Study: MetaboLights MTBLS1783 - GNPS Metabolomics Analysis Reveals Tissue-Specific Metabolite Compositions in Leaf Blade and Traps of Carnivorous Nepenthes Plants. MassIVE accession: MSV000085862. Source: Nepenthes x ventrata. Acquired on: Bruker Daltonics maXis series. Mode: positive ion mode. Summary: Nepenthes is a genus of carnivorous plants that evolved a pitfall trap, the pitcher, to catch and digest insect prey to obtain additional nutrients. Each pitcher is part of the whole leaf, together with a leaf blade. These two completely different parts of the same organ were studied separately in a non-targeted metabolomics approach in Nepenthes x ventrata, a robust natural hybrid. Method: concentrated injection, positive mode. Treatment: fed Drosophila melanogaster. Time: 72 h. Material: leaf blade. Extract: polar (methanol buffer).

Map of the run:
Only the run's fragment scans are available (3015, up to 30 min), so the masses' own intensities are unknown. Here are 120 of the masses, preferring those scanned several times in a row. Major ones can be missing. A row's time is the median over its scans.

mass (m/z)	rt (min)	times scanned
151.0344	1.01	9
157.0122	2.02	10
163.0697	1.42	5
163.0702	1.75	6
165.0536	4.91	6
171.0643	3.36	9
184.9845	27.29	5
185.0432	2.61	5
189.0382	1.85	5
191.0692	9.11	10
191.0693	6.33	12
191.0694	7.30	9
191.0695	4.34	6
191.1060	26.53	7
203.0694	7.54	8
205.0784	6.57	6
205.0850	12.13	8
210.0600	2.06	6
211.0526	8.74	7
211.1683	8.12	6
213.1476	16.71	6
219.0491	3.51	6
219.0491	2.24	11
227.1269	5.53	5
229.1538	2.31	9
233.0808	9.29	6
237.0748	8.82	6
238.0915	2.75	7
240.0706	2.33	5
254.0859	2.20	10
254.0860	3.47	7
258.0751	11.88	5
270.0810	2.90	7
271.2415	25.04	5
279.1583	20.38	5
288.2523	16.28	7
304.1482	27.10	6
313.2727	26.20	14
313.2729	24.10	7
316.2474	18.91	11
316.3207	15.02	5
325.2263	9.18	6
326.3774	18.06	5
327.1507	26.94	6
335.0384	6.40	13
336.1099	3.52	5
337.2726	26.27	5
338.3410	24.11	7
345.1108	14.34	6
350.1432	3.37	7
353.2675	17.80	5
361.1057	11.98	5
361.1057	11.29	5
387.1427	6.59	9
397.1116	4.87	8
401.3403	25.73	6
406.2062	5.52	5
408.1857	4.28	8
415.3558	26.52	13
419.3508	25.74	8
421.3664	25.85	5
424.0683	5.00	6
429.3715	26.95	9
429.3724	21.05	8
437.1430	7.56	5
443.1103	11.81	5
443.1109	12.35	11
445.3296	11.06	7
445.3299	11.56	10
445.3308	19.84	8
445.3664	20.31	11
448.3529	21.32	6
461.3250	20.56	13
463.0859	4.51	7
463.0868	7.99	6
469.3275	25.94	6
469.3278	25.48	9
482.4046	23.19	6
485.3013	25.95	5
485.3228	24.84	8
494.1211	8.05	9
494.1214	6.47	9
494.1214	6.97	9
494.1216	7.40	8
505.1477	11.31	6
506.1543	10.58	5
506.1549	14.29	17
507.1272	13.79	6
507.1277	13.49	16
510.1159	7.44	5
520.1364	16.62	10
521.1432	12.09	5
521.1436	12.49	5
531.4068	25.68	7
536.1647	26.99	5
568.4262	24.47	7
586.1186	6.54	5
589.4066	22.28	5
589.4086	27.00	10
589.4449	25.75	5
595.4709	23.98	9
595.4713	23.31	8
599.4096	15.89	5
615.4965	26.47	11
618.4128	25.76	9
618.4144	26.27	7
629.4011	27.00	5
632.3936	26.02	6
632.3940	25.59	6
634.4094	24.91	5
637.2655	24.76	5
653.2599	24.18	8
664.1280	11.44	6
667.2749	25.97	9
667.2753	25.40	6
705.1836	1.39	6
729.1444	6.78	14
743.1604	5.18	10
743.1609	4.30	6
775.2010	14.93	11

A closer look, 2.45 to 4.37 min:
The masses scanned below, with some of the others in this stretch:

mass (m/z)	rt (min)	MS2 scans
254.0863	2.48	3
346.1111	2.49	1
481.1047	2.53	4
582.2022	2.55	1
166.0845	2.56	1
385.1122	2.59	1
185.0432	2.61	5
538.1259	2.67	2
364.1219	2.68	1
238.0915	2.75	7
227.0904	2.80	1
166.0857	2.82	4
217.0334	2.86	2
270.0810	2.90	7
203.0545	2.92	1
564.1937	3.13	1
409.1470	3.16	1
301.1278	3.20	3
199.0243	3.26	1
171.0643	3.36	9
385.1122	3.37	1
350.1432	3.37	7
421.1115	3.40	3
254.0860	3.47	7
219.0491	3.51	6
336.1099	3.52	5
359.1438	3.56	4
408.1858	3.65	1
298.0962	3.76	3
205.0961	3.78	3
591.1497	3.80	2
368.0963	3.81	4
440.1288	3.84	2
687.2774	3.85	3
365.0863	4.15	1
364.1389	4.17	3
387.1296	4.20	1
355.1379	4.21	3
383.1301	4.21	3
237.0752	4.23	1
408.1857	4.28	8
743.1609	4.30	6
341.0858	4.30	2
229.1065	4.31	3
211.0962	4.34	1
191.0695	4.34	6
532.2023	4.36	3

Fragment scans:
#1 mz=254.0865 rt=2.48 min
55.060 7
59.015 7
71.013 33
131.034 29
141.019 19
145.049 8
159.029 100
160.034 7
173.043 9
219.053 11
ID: Ion formula probably C8H16NO8+. A better scan would help confirm this. Estimated probability 0.88.
Assigned peaks:
- 71.013 = C3H3O2+ loss of C5H13NO6
- 131.034 = C5H7O4+ loss of C3H9NO4
- 141.019 = C6H5O4+
- 145.049 = C6H9O4+ loss of C2H7NO4
- 159.029 = C6H7O5+

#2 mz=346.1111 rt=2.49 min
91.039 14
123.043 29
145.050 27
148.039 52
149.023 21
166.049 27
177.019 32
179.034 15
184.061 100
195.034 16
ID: Precursor loses C6H12O6 to 166.049. By mass alone: 91.039 C3H7O3+.

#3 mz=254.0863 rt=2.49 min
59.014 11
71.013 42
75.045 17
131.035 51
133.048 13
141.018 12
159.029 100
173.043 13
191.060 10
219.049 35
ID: Ion formula probably C8H16NO8+. A better scan would help confirm this. Estimated probability 0.88.
Assigned peaks:
- 59.014 = C2H3O2+ loss of C6H13NO6
- 71.013 = C3H3O2+ loss of C5H13NO6
- 75.045 = C3H7O2+ loss of C5H9NO6
- 141.018 = C6H5O4+
- 159.029 = C6H7O5+
- 219.049 = C8H11O7+ loss of H2O + NH3

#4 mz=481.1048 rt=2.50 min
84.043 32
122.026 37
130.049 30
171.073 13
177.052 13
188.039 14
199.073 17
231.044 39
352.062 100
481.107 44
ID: Unknown.

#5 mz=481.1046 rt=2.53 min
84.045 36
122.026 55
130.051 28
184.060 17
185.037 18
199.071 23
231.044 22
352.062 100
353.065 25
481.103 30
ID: Precursor loses C5H7NO3 to 352.062.

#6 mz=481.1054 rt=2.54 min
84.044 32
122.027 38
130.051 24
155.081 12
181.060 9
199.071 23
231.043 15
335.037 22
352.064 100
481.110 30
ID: Precursor loses C5H7NO3 to 352.064. By mass alone: 155.081 C7H11N2O2+, 84.044 C4H6NO+.

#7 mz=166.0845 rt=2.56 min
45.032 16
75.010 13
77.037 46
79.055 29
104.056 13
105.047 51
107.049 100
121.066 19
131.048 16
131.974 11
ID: Precursor loses H2O + NH3 to 131.048. By mass alone: 107.049 C7H7O+.

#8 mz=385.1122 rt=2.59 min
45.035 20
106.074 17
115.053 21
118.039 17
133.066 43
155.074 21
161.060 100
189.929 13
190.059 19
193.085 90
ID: By mass alone: 115.053 C9H7+.

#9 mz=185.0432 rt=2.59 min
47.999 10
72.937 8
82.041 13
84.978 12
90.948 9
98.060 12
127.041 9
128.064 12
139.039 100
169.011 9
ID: Ion formula probably C8H9O5+. Estimated probability 0.69.
Assigned peaks:
- 47.999 = C4+•
- 139.039 = C7H7O3+ loss of CH2O2

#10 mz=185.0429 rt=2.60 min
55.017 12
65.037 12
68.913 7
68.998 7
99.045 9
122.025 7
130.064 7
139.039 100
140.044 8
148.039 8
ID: Ion C8H9O5+, likely [M+H]+ of C8H8O5; structure open. A better scan would help confirm this. Estimated probability 0.85.
Assigned peaks:
- 55.017 = C3H3O+ loss of C5H6O4
- 139.039 = C7H7O3+ loss of CH2O2

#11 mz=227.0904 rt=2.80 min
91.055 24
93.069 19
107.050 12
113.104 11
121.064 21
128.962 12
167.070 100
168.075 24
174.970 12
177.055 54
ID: Ion formula C11H15O5+; adduct and structure open. Estimated probability 0.99.
Assigned peaks:
- 91.055 = C7H7+ loss of C4H8O5
- 93.069 = C7H9+ loss of C4H6O5
- 121.064 = C8H9O+ loss of C3H6O4
- 167.070 = C9H11O3+ loss of C2H4O2
- 177.055 = C10H9O3+

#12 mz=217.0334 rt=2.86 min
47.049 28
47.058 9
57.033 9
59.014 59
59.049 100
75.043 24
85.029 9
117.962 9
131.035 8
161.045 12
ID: Ion formula probably C8H9O7+. Another ion of the same compound would help confirm this.

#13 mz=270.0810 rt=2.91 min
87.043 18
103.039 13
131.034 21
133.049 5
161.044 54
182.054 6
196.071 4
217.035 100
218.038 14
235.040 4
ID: By mass alone: 161.044 C6H9O5+, 131.034 C5H7O4+.

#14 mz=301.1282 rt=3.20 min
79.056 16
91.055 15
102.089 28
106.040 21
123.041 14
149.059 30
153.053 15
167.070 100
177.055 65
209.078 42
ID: Ion formula probably C14H21O7+. A better scan would help confirm this.

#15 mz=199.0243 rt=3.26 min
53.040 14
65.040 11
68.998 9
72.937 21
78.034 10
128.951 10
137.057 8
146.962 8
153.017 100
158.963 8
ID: By mass alone: 78.034 C5H4N+.

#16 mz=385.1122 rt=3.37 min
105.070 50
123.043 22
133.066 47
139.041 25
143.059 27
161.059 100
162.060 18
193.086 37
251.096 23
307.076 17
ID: By mass alone: 105.070 C8H9+.

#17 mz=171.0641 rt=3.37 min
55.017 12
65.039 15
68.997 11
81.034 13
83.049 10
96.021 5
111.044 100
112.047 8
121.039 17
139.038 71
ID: Ion C8H11O4+, likely [M+H]+ of C8H10O4; structure open. Estimated probability 0.99. Class: Phenols.
Assigned peaks:
- 55.017 = C3H3O+ loss of C5H8O3
- 65.039 = C5H5+ loss of C3H6O4
- 68.997 = C3HO2+ loss of C5H10O2
- 81.034 = C5H5O+ loss of C3H6O3
- 83.049 = C5H7O+ loss of C3H4O3
- 111.044 = C6H7O2+ loss of C2H4O2
- 139.038 = C7H7O3+ loss of CH4O

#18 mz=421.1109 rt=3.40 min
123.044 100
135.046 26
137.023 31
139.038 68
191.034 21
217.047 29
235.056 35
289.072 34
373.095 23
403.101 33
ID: Precursor loses H2O to 403.101. By mass alone: 123.044 C7H7O2+.

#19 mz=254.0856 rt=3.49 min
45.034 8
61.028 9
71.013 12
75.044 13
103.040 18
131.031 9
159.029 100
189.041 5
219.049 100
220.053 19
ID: Ion C8H16NO8+, likely [M+NH4]+ of C8H12O8; structure open. Estimated probability 0.96.
Chance of each structure for C8H12O8 [M+NH4]+:
- COC(=O)C(O)C(O)(C(=O)OC)C(=O)OC (in silico), p=0.13
- COC(=O)C(O)C(O)(CC(=O)O)C(=O)OC, p=0.09
- not listed, p=0.78
Assigned peaks:
- 45.034 = C2H5O+
- 61.028 = C2H5O2+ loss of C6H11NO6
- 71.013 = C3H3O2+ loss of C5H13NO6
- 75.044 = C3H7O2+ loss of C5H9NO6
- 103.040 = C4H7O3+ loss of C4H9NO5
- 159.029 = C6H7O5+
- 219.049 = C8H11O7+ loss of H2O + NH3

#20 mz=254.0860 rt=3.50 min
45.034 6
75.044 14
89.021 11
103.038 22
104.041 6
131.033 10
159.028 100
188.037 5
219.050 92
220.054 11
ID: Ion C8H16NO8+, likely [M+NH4]+ of C8H12O8; structure open. Estimated probability 0.96.
Chance of each structure for C8H12O8 [M+NH4]+:
- COC(=O)C(O)C(O)(C(=O)OC)C(=O)OC (in silico), p=0.13
- COC(=O)C(O)C(O)(CC(=O)O)C(=O)OC, p=0.09
- not listed, p=0.78
Assigned peaks:
- 45.034 = C2H5O+
- 75.044 = C3H7O2+ loss of C5H9NO6
- 103.038 = C4H7O3+ loss of C4H9NO5
- 131.033 = C5H7O4+ loss of C3H9NO4
- 159.028 = C6H7O5+
- 219.050 = C8H11O7+ loss of H2O + NH3

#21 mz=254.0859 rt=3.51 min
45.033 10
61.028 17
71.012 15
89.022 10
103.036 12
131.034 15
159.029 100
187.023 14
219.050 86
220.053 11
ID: Ion C8H16NO8+, likely [M+NH4]+ of C8H12O8; structure open. Estimated probability 0.95.
Chance of each structure for C8H12O8 [M+NH4]+:
- COC(=O)C(O)C(O)(C(=O)OC)C(=O)OC (in silico), p=0.13
- COC(=O)C(O)C(O)(CC(=O)O)C(=O)OC, p=0.09
- not listed, p=0.78
Assigned peaks:
- 45.033 = C2H5O+
- 61.028 = C2H5O2+ loss of C6H11NO6
- 71.012 = C3H3O2+ loss of C5H13NO6
- 89.022 = C3H5O3+ loss of C5H11NO5
- 131.034 = C5H7O4+ loss of C3H9NO4
- 159.029 = C6H7O5+
- 187.023 = C7H7O6+
- 219.050 = C8H11O7+ loss of H2O + NH3

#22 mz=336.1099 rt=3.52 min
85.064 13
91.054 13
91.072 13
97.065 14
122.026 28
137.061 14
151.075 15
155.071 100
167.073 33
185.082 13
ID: By mass alone: 151.075 C9H11O2+, 97.065 C6H9O+, 91.054 C7H7+.

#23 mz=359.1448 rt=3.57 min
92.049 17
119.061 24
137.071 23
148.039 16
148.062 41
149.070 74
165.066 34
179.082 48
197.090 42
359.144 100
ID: Ion C15H23N2O8+, likely [M+H]+ of C15H22N2O8; structure open. Estimated probability 0.92. Class: Pyridines and derivatives.
Assigned peaks:
- 92.049 = C6H6N+
- 119.061 = C7H7N2+
- 137.071 = C7H9N2O+
- 148.039 = C8H6NO2+
- 148.062 = C8H8N2O+•
- 149.070 = C8H9N2O+
- 165.066 = C8H9N2O2+ loss of C7H14O6
- 179.082 = C9H11N2O2+ loss of C6H12O6
- 359.144 = C15H23N2O8+ precursor

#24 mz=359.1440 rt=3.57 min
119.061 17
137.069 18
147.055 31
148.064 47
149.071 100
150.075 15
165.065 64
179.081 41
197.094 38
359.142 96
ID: Ion C15H23N2O8+, likely [M+H]+ of C15H22N2O8; structure open. Estimated probability 0.90. Class: Pyridines and derivatives. A better scan would help confirm this.
Assigned peaks:
- 119.061 = C7H7N2+
- 147.055 = C8H7N2O+
- 149.071 = C8H9N2O+
- 165.065 = C8H9N2O2+ loss of C7H14O6
- 179.081 = C9H11N2O2+ loss of C6H12O6
- 359.142 = C15H23N2O8+ precursor

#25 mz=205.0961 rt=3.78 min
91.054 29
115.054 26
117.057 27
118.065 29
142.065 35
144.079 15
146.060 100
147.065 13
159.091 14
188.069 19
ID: Formula C11H12N2O2, ion [M+H]+. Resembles Tryptophan (NC(Cc1c[nH]c2ccccc12)C(=O)O) but not peak for peak; possibly an isomer. Belongs to Organoheterocyclic compounds > Indoles and derivatives.
Assigned peaks:
- 91.054 = C7H7+ loss of C4H6N2O2
- 115.054 = C9H7+ loss of C2H6N2O2
- 117.057 = C8H7N+•
- 118.065 = C8H8N+ loss of C3H5NO2
- 142.065 = C10H8N+ loss of CH5NO2
- 146.060 = C9H8NO+ loss of C2H5NO
- 159.091 = C10H11N2+ loss of CH2O2
- 188.069 = C11H10NO2+ loss of NH3

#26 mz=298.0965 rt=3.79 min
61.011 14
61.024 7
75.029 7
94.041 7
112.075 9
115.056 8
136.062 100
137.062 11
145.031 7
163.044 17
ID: Level 3: C11H15N5O3S | [M+H]+ | 5'-methylthioadenosine or isomer | OC1C(O)C(CSC)OC1n1cnc2c(N)ncnc21. Compound class: 5-deoxyribonucleosides.
Assigned peaks:
- 61.011 = C2H5S+
- 136.062 = C5H6N5+ loss of C6H10O3S
- 145.031 = C6H9O2S+ loss of C5H7N5O
- 163.044 = C9H9NS+•

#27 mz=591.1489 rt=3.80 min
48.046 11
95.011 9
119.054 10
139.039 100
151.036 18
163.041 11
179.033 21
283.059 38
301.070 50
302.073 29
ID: Ion formula probably C31H27O12+. A better scan would help confirm this. Estimated probability 0.63.
Assigned peaks:
- 139.039 = C7H7O3+
- 179.033 = C9H7O4+
- 283.059 = C16H11O5+
- 301.070 = C16H13O6+

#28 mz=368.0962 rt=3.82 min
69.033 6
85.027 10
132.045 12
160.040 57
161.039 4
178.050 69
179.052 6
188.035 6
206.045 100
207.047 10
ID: Ion C16H18NO9+, likely [M+H]+ of C16H17NO9; structure open. Estimated probability 0.96.
Chance of each structure for C16H17NO9 [M+H]+:
- Xanthurenate-8-O-glucoside, O=C(O)c1cc(O)c2cccc(OC3OC(CO)C(O)C(O)C3O)c2n1, p=0.16
- not listed, p=0.84
Assigned peaks:
- 69.033 = C4H5O+
- 160.040 = C9H6NO2+
- 178.050 = C9H8NO3+ loss of C7H10O6
- 188.035 = C10H6NO3+ loss of C6H12O6
- 206.045 = C10H8NO4+ loss of C6H10O5

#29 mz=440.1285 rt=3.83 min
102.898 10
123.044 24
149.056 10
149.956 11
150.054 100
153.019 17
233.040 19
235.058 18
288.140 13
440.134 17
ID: By mass alone: 123.044 C7H7O2+.

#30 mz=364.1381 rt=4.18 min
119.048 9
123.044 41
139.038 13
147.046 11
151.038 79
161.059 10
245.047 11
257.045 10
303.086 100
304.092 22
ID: Ion formula probably C18H22NO7+. Estimated probability 0.53.
Assigned peaks:
- 119.048 = C8H7O+
- 123.044 = C7H7O2+
- 139.038 = C7H7O3+
- 151.038 = C8H7O3+
- 161.059 = C10H9O2+
- 303.086 = C16H15O6+ loss of C2H7NO
- 304.092 = C16H16O6+•

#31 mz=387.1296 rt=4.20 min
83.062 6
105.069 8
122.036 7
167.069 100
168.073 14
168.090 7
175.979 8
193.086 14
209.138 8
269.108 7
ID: By mass alone: 105.069 C8H9+.

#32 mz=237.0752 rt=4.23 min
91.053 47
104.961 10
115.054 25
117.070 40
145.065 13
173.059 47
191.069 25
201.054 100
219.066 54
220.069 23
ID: Ion formula probably C12H13O5+. The call may need more than this one scan. Estimated probability 0.65.
Assigned peaks:
- 91.053 = C7H7+ loss of C5H6O5
- 115.054 = C9H7+ loss of C3H6O5
- 117.070 = C9H9+ loss of C3H4O5
- 173.059 = C11H9O2+ loss of CH2O2 + H2O
- 191.069 = C11H11O3+ loss of CH2O2
- 201.054 = C12H9O3+ loss of 2 H2O

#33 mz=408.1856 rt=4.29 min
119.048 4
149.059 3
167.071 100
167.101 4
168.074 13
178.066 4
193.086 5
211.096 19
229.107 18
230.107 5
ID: Ion C17H30NO10+, likely [M+NH4]+ of C17H26O10; structure open. A better scan would help confirm this. Estimated probability 0.93.
Chance of each structure for C17H26O10 [M+NH4]+:
- Todatriol glucoside, COc1cc(CC(O)COC2OC(CO)C(O)C(O)C2O)cc(O)c1OC, p=0.17
- COc1cc(CC(O)CO)cc(OC)c1OC1OC(CO)C(O)C(O)C1O, p=0.13
- not listed, p=0.70
Assigned peaks:
- 167.071 = C9H11O3+
- 193.086 = C11H13O3+
- 211.096 = C11H15O4+ loss of C6H15NO6
- 229.107 = C11H17O5+ loss of C6H13NO5

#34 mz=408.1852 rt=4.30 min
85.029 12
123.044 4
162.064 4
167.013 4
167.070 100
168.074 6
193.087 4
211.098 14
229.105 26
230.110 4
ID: Ion C17H30NO10+, likely [M+NH4]+ of C17H26O10; structure open. Estimated probability 0.94.
Chance of each structure for C17H26O10 [M+NH4]+:
- COc1cc(CC(O)CO)cc(OC)c1OC1OC(CO)C(O)C(O)C1O, p=0.52
- Todatriol glucoside, COc1cc(CC(O)COC2OC(CO)C(O)C(O)C2O)cc(O)c1OC, p=0.10
- COc1cc(CC(O)COC2OC(CO)C(O)C(O)C2O)cc(OC)c1O, p=0.06
- not listed, p=0.32
Assigned peaks:
- 85.029 = C4H5O2+
- 123.044 = C7H7O2+
- 167.070 = C9H11O3+
- 211.098 = C14H13NO+•

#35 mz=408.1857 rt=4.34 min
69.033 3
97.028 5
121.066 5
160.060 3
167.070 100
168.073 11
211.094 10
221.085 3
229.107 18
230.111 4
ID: Ion C17H30NO10+, likely [M+NH4]+ of C17H26O10; structure open. Estimated probability 0.94.
Chance of each structure for C17H26O10 [M+NH4]+:
- COc1cc(CC(O)CO)cc(OC)c1OC1OC(CO)C(O)C(O)C1O, p=0.52
- Todatriol glucoside, COc1cc(CC(O)COC2OC(CO)C(O)C(O)C2O)cc(O)c1OC, p=0.10
- COc1cc(CC(O)COC2OC(CO)C(O)C(O)C2O)cc(OC)c1O, p=0.06
- not listed, p=0.32
Assigned peaks:
- 97.028 = C5H5O2+
- 167.070 = C9H11O3+
- 229.107 = C11H17O5+ loss of C6H13NO5

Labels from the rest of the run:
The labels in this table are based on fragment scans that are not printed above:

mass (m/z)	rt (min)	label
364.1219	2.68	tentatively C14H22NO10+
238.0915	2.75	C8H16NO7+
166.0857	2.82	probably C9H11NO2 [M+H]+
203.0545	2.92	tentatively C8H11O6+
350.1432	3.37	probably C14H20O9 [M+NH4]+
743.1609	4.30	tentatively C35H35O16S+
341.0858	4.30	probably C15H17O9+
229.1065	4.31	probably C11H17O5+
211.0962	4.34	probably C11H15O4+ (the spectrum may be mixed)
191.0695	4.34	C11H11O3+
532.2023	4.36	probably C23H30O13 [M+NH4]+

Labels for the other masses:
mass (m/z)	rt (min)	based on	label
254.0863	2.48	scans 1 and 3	tentatively C8H16NO8+
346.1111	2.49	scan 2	unassigned
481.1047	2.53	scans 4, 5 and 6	unassigned
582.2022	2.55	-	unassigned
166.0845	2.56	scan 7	unassigned
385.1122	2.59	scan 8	unassigned
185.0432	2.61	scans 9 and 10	probably C8H8O5 [M+H]+
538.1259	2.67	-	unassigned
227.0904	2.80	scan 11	C11H15O5+
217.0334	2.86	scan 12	tentatively C8H9O7+
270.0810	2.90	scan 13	unassigned
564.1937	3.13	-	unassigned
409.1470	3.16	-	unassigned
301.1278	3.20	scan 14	tentatively C14H21O7+
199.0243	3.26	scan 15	unassigned
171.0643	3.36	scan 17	probably C8H10O4 [M+H]+
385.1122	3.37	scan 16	unassigned
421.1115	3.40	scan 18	unassigned
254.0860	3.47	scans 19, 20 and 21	probably C8H12O8 [M+NH4]+
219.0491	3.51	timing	probably [M+H-H2O]+ of the molecule that gives 254.0860 (C8H12O8)
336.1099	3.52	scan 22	unassigned
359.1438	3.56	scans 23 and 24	probably C15H22N2O8 [M+H]+
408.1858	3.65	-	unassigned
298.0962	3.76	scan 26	tentatively 5'-methylthioadenosine or an isomer, C11H15N5O3S [M+H]+
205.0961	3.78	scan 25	tentatively Tryptophan or an isomer, C11H12N2O2 [M+H]+
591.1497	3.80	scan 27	tentatively C31H27O12+
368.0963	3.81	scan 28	probably C16H17NO9 [M+H]+
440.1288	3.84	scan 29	unassigned
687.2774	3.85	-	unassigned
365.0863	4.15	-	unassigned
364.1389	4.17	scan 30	tentatively C18H22NO7+
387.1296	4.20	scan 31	unassigned
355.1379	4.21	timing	probably [M+H-2H2O]+ of the molecule that gives 408.1857 (C17H26O10)
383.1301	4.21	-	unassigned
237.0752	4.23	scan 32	tentatively C12H13O5+
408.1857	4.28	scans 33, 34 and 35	probably C17H26O10 [M+NH4]+

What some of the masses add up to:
- At 3.47 min, 2 masses probably come from one molecule, C8H12O8: 254.0860 [M+NH4]+ and 219.0491 [M+H-H2O]+.
- At 4.28 min, 2 masses probably come from one molecule, C17H26O10: 408.1857 [M+NH4]+ and 355.1379 [M+H-2H2O]+.